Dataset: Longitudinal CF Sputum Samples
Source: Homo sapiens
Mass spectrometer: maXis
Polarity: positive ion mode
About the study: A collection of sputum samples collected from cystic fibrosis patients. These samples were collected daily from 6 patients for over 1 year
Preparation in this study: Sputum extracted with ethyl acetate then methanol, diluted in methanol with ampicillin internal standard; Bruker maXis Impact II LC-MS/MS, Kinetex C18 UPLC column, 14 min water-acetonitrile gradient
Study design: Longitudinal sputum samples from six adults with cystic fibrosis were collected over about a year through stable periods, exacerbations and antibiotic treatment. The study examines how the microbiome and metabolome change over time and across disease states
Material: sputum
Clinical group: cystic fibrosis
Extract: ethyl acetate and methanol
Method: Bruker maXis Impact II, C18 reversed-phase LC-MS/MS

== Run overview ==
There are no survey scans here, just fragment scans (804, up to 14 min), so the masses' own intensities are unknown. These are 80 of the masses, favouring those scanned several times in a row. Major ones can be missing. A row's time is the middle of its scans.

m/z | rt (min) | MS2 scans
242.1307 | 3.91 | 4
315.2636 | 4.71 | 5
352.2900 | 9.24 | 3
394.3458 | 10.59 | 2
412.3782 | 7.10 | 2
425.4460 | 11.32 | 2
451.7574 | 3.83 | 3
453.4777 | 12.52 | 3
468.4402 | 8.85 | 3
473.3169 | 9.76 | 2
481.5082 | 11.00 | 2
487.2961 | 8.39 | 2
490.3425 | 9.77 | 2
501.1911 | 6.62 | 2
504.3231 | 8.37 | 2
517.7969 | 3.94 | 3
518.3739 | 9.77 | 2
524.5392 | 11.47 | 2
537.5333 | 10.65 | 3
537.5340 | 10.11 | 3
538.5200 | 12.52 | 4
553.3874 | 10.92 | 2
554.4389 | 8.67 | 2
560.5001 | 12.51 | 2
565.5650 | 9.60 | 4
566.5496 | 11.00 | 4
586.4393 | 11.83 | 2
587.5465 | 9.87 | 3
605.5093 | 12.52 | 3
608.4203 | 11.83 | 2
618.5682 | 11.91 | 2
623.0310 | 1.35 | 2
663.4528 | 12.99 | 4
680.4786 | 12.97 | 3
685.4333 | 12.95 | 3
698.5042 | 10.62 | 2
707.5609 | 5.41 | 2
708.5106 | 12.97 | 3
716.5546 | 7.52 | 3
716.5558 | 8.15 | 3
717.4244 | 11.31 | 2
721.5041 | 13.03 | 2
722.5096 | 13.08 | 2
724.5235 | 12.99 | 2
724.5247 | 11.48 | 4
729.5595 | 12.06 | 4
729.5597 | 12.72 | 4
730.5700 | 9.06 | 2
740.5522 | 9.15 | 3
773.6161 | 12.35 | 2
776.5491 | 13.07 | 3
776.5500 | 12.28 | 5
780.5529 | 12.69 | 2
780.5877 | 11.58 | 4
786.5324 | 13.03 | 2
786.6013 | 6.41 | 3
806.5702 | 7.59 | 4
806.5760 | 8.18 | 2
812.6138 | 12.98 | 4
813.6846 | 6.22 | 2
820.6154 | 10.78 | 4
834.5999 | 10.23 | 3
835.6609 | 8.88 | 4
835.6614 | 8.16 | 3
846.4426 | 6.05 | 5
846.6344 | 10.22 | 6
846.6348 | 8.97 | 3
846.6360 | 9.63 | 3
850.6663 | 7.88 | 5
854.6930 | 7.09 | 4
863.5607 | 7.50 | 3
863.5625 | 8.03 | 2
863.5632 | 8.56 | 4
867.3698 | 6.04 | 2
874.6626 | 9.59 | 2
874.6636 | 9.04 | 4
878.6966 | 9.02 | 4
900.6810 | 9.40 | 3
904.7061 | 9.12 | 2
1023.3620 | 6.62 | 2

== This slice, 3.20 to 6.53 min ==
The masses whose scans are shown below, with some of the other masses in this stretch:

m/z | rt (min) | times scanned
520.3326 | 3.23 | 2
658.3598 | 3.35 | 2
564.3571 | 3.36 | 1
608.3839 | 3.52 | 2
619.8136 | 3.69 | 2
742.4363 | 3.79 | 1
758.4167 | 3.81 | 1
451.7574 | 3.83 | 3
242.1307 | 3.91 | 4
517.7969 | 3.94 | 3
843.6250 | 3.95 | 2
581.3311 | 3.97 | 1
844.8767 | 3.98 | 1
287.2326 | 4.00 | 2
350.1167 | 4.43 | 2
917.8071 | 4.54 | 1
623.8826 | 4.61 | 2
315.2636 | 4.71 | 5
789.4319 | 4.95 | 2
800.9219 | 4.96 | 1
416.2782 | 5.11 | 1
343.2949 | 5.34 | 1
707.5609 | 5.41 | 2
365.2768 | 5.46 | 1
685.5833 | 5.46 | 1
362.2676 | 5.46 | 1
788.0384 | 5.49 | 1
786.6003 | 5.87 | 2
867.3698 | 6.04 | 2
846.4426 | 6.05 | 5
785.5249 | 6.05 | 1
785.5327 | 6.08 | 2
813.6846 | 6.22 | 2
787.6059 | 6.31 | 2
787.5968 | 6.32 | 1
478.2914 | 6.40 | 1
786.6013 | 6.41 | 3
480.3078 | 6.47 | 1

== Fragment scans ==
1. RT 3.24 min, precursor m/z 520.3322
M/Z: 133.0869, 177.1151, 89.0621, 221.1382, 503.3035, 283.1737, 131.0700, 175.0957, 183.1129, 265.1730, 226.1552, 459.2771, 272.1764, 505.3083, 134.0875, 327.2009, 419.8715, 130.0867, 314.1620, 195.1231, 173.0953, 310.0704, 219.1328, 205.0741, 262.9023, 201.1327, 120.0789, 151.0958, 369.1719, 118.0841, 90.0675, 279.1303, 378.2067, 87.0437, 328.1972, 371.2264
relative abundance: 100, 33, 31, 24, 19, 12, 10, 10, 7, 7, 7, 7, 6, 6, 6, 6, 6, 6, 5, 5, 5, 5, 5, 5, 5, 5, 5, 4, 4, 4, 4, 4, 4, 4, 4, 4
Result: The ion is C22H50NO12+. Estimated probability 0.98.
Assigned peaks:
87.0437: C4H7O2+
131.0700: C6H11O3+
133.0869: C6H13O3+
177.1151: C11H15NO+•
195.1231: C8H19O5+
221.1382: C10H21O5+
327.2009: C14H31O8+

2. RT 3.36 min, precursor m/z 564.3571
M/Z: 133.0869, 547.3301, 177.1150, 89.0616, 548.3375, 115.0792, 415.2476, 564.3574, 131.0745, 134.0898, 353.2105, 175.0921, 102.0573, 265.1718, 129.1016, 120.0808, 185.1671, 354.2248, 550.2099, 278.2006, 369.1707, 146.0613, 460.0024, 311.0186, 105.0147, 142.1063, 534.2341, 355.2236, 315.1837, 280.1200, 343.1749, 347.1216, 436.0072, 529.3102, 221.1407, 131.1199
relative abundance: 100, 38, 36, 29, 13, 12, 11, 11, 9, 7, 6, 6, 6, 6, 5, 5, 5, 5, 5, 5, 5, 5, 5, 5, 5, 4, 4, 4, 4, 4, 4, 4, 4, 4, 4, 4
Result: The ion is C24H54NO13+. Estimated probability 0.99. Likely class: Organooxygen compounds.
Assigned peaks:
133.0869: C6H13O3+
177.1150: C11H15NO+•
280.1200: C14H18NO5+
564.3574: C24H54NO13+ precursor

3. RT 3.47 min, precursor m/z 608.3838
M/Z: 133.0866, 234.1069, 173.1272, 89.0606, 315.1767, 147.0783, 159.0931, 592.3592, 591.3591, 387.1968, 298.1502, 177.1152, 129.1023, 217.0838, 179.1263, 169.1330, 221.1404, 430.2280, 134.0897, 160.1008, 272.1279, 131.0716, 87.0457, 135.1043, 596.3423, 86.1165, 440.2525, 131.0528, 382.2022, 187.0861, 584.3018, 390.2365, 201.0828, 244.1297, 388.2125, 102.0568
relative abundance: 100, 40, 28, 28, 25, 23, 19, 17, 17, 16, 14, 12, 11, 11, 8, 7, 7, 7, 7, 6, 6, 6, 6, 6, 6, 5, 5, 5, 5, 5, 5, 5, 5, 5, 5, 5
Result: Best structure, with high confidence: HO-PEG13-OH, OCCOCCOCCOCCOCCOCCOCCOCCOCCOCCOCCOCCOCCO (C26H54O14, [M+NH4]+). Estimated probability 1.00. Likely class: Organooxygen compounds.
Assigned peaks:
89.0606: C4H9O2+ (*CCOCCO)
131.0716: C6H11O3+
133.0866: C6H13O3+ (*CCOCCOCCO)
177.1152: C11H15NO+•
221.1404: C10H21O5+ (*CCOCCOCCOCCOCCO)
272.1279: C16H18NO3+
298.1502: C11H24NO8+
315.1767: C23H23O+
591.3591: C26H55O14+
592.3592: C25H54NO14+
Structure candidates for C26H54O14 [M+NH4]+, most likely first:
HO-PEG13-OH, OCCOCCOCCOCCOCCOCCOCCOCCOCCOCCOCCOCCOCCO: 100%
none of these: 0%

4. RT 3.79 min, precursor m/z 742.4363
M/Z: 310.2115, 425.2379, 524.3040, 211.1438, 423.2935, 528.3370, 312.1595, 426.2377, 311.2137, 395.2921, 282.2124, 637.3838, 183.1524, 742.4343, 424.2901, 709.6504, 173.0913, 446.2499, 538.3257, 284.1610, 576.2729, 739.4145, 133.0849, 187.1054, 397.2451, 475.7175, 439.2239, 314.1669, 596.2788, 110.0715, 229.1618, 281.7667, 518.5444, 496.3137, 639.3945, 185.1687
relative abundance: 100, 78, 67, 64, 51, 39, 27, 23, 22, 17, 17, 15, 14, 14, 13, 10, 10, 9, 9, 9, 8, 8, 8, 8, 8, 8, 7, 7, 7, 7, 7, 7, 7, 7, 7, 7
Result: C34H60N7O11+; most likely C34H59N7O11 as [M+H]+. No structure assigned. A better scan would help confirm this. Estimated probability 0.78.
Assigned peaks:
110.0715: C5H8N3+
637.3838: C32H53N4O9+
742.4343: C34H60N7O11+ precursor

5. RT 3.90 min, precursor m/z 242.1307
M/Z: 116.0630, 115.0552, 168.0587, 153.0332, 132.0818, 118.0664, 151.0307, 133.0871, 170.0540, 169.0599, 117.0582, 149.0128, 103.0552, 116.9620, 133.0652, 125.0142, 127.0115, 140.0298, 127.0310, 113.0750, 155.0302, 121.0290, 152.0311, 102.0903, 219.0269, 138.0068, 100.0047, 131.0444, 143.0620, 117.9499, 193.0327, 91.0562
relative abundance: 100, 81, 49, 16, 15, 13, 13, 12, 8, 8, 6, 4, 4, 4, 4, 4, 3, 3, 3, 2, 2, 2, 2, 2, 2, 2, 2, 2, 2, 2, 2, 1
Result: Best structure, with high confidence: threo-Dihydrobupropion, CC(NC(C)(C)C)C(O)c1cccc(Cl)c1 (C13H20ClNO, [M+H]+). Estimated probability 0.95. Likely class: Benzene and substituted derivatives.
Assigned peaks:
115.0552: C9H7+
116.0630: C9H8+•
118.0664: C8H8N+
132.0818: C9H10N+
168.0587: C9H11ClN+
Structure candidates for C13H20ClNO [M+H]+, most likely first:
threo-Dihydrobupropion, CC(NC(C)(C)C)C(O)c1cccc(Cl)c1: 95%
none of these: 5%

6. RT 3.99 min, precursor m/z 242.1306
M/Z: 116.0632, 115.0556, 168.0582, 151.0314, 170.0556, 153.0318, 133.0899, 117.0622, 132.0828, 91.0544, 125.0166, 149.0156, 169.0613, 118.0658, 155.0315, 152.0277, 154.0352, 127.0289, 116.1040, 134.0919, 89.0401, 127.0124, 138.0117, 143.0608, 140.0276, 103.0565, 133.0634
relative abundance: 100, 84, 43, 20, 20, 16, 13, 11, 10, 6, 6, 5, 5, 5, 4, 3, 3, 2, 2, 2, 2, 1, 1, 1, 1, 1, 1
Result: Best structure, with high confidence: threo-Dihydrobupropion, CC(NC(C)(C)C)C(O)c1cccc(Cl)c1 (C13H20ClNO, [M+H]+). Estimated probability 0.96. Likely class: Benzene and substituted derivatives.
Assigned peaks:
91.0544: C7H7+ benzyl/tropylium
115.0556: C9H7+
116.0632: C9H8+•
125.0166: C7H6Cl+ chlorobenzyl
133.0899: C9H11N+•
168.0582: C9H11ClN+
Structure candidates for C13H20ClNO [M+H]+, most likely first:
threo-Dihydrobupropion, CC(NC(C)(C)C)C(O)c1cccc(Cl)c1: 96%
none of these: 4%

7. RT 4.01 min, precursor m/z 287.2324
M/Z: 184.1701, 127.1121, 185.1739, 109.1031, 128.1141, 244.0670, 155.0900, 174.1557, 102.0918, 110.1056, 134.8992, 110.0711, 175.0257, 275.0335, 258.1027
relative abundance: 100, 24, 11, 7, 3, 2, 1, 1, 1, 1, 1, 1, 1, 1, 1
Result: Ranked ion formulas (unconfirmed): C15H31N2O3+ 0.36.

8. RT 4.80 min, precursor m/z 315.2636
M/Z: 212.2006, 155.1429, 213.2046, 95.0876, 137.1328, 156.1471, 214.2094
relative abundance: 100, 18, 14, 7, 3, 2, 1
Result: Tentatively 2-[3-(decanoylamino)propyl-dimethylazaniumyl]acetate, CCCCCCCCCC(=O)NCCC[N+](C)(C)CC(=O)[O-] (C17H34N2O3, [M+H]+). Estimated probability 0.53.
Assigned peaks:
155.1429: C10H19O+
212.2006: C13H26NO+
Structure candidates for C17H34N2O3 [M+H]+, most likely first:
2-[3-(decanoylamino)propyl-dimethylazaniumyl]acetate, CCCCCCCCCC(=O)NCCC[N+](C)(C)CC(=O)[O-]: 53%
none of these: 47%

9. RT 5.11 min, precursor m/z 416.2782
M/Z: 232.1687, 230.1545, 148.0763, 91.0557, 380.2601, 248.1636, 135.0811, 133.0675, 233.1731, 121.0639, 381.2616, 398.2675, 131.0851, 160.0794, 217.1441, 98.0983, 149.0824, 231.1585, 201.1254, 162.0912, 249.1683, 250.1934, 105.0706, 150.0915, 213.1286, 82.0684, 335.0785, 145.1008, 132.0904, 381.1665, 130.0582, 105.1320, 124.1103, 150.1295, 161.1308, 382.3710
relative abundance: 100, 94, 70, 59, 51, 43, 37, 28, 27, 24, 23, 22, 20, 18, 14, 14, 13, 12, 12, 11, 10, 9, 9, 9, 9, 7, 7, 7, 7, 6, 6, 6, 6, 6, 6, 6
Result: Salmeterol, OCc1cc(C(O)CNCCCCCCOCCCCc2ccccc2)ccc1O or a close isomer (C25H37NO4, [M+H]+). Estimated probability 0.98.
Assigned peaks:
105.0706: C8H9+
131.0851: C10H11+
135.0811: C9H11O+
145.1008: C11H13+
148.0763: C9H10NO+
150.0915: C9H12NO+
162.0912: C10H12NO+
213.1286: C15H17O+
217.1441: C11H21O4+
230.1545: C15H20NO+
380.2601: C25H34NO2+
Structure candidates for C25H37NO4 [M+H]+, most likely first:
Salmeterol, OCc1cc(C(O)CNCCCCCCOCCCCc2ccccc2)ccc1O: 48%
none of these: 52%

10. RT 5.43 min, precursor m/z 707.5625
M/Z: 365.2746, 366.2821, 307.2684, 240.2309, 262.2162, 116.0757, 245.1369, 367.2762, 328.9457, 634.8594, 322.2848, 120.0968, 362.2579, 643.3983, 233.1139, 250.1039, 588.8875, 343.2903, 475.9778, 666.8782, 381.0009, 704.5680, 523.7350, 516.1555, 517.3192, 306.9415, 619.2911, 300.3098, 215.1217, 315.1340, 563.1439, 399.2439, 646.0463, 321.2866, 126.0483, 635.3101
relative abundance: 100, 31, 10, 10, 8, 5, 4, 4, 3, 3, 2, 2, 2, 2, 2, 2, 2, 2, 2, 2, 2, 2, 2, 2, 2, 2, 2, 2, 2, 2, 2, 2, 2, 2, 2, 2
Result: The ion is C38H76N4NaO6+. Estimated probability 0.98. Likely class: Carboxylic acids and derivatives.
Assigned peaks:
365.2746: C25H35NO+•
366.2821: C25H36NO+

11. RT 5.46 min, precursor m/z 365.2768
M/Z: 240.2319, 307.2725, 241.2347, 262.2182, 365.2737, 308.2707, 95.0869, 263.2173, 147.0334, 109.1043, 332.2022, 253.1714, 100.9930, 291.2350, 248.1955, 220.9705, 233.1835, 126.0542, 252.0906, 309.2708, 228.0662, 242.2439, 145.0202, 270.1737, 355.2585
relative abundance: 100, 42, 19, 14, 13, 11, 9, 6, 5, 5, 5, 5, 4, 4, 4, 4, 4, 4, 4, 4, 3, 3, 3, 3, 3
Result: Likely Lauramidopropyl betaine, CCCCCCCCCCCC(=O)NCCC[N+](C)(C)CC(=O)[O-] or a close isomer (C19H38N2O3, [M+Na]+). Another ion of the same compound would help confirm this. Estimated probability 0.89.
Assigned peaks:
95.0869: C7H11+
240.2319: C15H30NO+
262.2182: C17H28NO+
307.2725: C17H36N2NaO+

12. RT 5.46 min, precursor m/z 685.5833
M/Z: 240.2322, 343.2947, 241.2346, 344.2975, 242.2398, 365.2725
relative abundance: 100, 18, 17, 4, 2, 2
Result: Appears at about the same time as scan 11, and together they fit one molecule, C19H38N2O3, as [M+Na]+ there and [2M+H]+ here. So this ion is probably C38H77N4O6+.
Assigned peaks:
240.2322: C15H30NO+
343.2947: C19H39N2O3+

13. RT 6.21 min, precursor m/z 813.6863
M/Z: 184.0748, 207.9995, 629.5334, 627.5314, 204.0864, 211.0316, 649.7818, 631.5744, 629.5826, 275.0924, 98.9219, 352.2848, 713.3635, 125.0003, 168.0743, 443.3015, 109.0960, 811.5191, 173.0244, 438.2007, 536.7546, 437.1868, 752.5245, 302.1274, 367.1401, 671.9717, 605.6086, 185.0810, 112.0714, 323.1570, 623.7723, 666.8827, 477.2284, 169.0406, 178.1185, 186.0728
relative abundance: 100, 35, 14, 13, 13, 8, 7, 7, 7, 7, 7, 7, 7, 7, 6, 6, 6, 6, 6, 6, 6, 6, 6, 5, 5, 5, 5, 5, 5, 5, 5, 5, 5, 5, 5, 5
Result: SM 42:2;O2, C47H93N2O6P, [M+H]+; sphingomyelin by its class-specific fragments.
Assigned peaks:
125.0003: C2H6O4P+
352.2848: C21H38NO3+

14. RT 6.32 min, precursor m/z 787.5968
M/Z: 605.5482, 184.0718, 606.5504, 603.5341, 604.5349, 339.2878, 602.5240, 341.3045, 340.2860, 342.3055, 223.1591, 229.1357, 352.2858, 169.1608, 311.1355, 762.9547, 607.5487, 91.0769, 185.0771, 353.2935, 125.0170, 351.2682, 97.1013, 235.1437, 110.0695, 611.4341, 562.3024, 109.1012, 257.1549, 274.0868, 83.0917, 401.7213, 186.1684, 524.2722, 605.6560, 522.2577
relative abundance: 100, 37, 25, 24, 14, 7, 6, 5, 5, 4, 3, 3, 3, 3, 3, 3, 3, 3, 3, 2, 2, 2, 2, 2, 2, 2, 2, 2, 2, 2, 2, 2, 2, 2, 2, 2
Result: Best ion formula, uncertain: C43H84N2O8P+. Another ion of the same compound would help confirm this.

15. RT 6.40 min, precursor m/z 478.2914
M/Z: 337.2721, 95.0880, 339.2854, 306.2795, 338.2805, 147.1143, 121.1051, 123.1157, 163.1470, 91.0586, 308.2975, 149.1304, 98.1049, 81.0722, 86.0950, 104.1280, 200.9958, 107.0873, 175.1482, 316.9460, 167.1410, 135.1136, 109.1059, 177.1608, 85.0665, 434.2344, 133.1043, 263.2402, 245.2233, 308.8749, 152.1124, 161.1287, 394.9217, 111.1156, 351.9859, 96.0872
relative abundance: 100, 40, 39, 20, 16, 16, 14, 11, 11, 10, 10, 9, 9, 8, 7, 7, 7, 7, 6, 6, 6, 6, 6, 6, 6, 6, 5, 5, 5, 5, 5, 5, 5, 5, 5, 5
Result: Level 3: LPE 18:2 | C23H44NO7P | [M+H]+.
Assigned peaks:
175.1482: C13H19+
200.9958: C7H6O5P+
306.2795: C20H36NO+
308.2975: C20H38NO+
434.2344: C20H37NO7P+

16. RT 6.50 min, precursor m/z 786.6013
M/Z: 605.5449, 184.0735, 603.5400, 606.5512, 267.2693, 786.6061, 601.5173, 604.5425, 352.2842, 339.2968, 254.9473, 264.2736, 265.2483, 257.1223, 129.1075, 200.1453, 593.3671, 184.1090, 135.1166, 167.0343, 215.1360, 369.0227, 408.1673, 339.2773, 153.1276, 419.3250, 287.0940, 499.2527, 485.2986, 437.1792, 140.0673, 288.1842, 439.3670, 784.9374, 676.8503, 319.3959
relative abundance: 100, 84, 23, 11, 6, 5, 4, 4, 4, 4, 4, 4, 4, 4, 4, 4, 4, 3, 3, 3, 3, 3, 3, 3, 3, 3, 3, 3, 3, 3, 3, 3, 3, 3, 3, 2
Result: Fragments are those of a phosphatidylcholine. Mass fits PC 36:2, C44H84NO8P, as [M+H]+.
Assigned peaks:
267.2693: C18H35O+
352.2842: C21H38NO3+
601.5173: C39H69O4+
786.6061: C44H85NO8P+ precursor

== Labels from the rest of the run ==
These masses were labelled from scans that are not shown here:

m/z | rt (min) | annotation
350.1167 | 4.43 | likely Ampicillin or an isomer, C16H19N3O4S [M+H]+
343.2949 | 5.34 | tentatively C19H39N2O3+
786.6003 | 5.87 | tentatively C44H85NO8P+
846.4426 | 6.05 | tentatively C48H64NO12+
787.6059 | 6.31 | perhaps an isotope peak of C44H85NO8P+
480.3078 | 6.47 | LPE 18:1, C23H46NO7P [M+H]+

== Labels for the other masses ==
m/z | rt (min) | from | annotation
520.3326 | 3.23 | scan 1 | C22H50NO12+
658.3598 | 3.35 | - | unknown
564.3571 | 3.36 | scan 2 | C24H54NO13+
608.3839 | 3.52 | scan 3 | HO-PEG13-OH, C26H54O14 [M+NH4]+, usually a lab contaminant
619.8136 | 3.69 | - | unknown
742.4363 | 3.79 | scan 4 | probably C34H59N7O11 [M+H]+
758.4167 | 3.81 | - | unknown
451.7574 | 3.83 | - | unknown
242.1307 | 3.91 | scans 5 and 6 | threo-Dihydrobupropion, C13H20ClNO [M+H]+
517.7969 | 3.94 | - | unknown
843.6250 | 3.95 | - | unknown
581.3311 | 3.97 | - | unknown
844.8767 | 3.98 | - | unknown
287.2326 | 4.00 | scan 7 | unknown
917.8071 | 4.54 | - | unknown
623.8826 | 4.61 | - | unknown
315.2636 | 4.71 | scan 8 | tentatively 2-[3-(decanoylamino)propyl-dimethylazaniumyl]acetate, C17H34N2O3 [M+H]+, usually a lab contaminant
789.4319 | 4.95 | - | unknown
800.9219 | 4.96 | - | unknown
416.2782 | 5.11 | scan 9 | Salmeterol or an isomer, C25H37NO4 [M+H]+
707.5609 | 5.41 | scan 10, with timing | probably [2M+Na]+ of the molecule that gives 365.2768 (likely Lauramidopropyl betaine or an isomer), usually a lab contaminant
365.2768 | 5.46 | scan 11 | likely Lauramidopropyl betaine or an isomer, C19H38N2O3 [M+Na]+, usually a lab contaminant
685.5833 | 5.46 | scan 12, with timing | probably [2M+H]+ of the molecule that gives 365.2768 (likely Lauramidopropyl betaine or an isomer), usually a lab contaminant
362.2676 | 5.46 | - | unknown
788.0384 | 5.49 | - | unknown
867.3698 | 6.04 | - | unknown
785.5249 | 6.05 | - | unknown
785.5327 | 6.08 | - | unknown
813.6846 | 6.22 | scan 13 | SM 42:2;O2, C47H93N2O6P [M+H]+
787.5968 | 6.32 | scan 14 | tentatively C43H84N2O8P+
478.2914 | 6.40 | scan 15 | LPE 18:2, C23H44NO7P [M+H]+
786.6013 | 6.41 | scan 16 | PC 36:2, C44H84NO8P [M+H]+

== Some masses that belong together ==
- At 5.46 min, 3 masses probably come from one molecule, likely Lauramidopropyl betaine or an isomer (C19H38N2O3), usually a lab contaminant: 365.2768 [M+Na]+, 685.5833 [2M+H]+ and 707.5609 [2M+Na]+.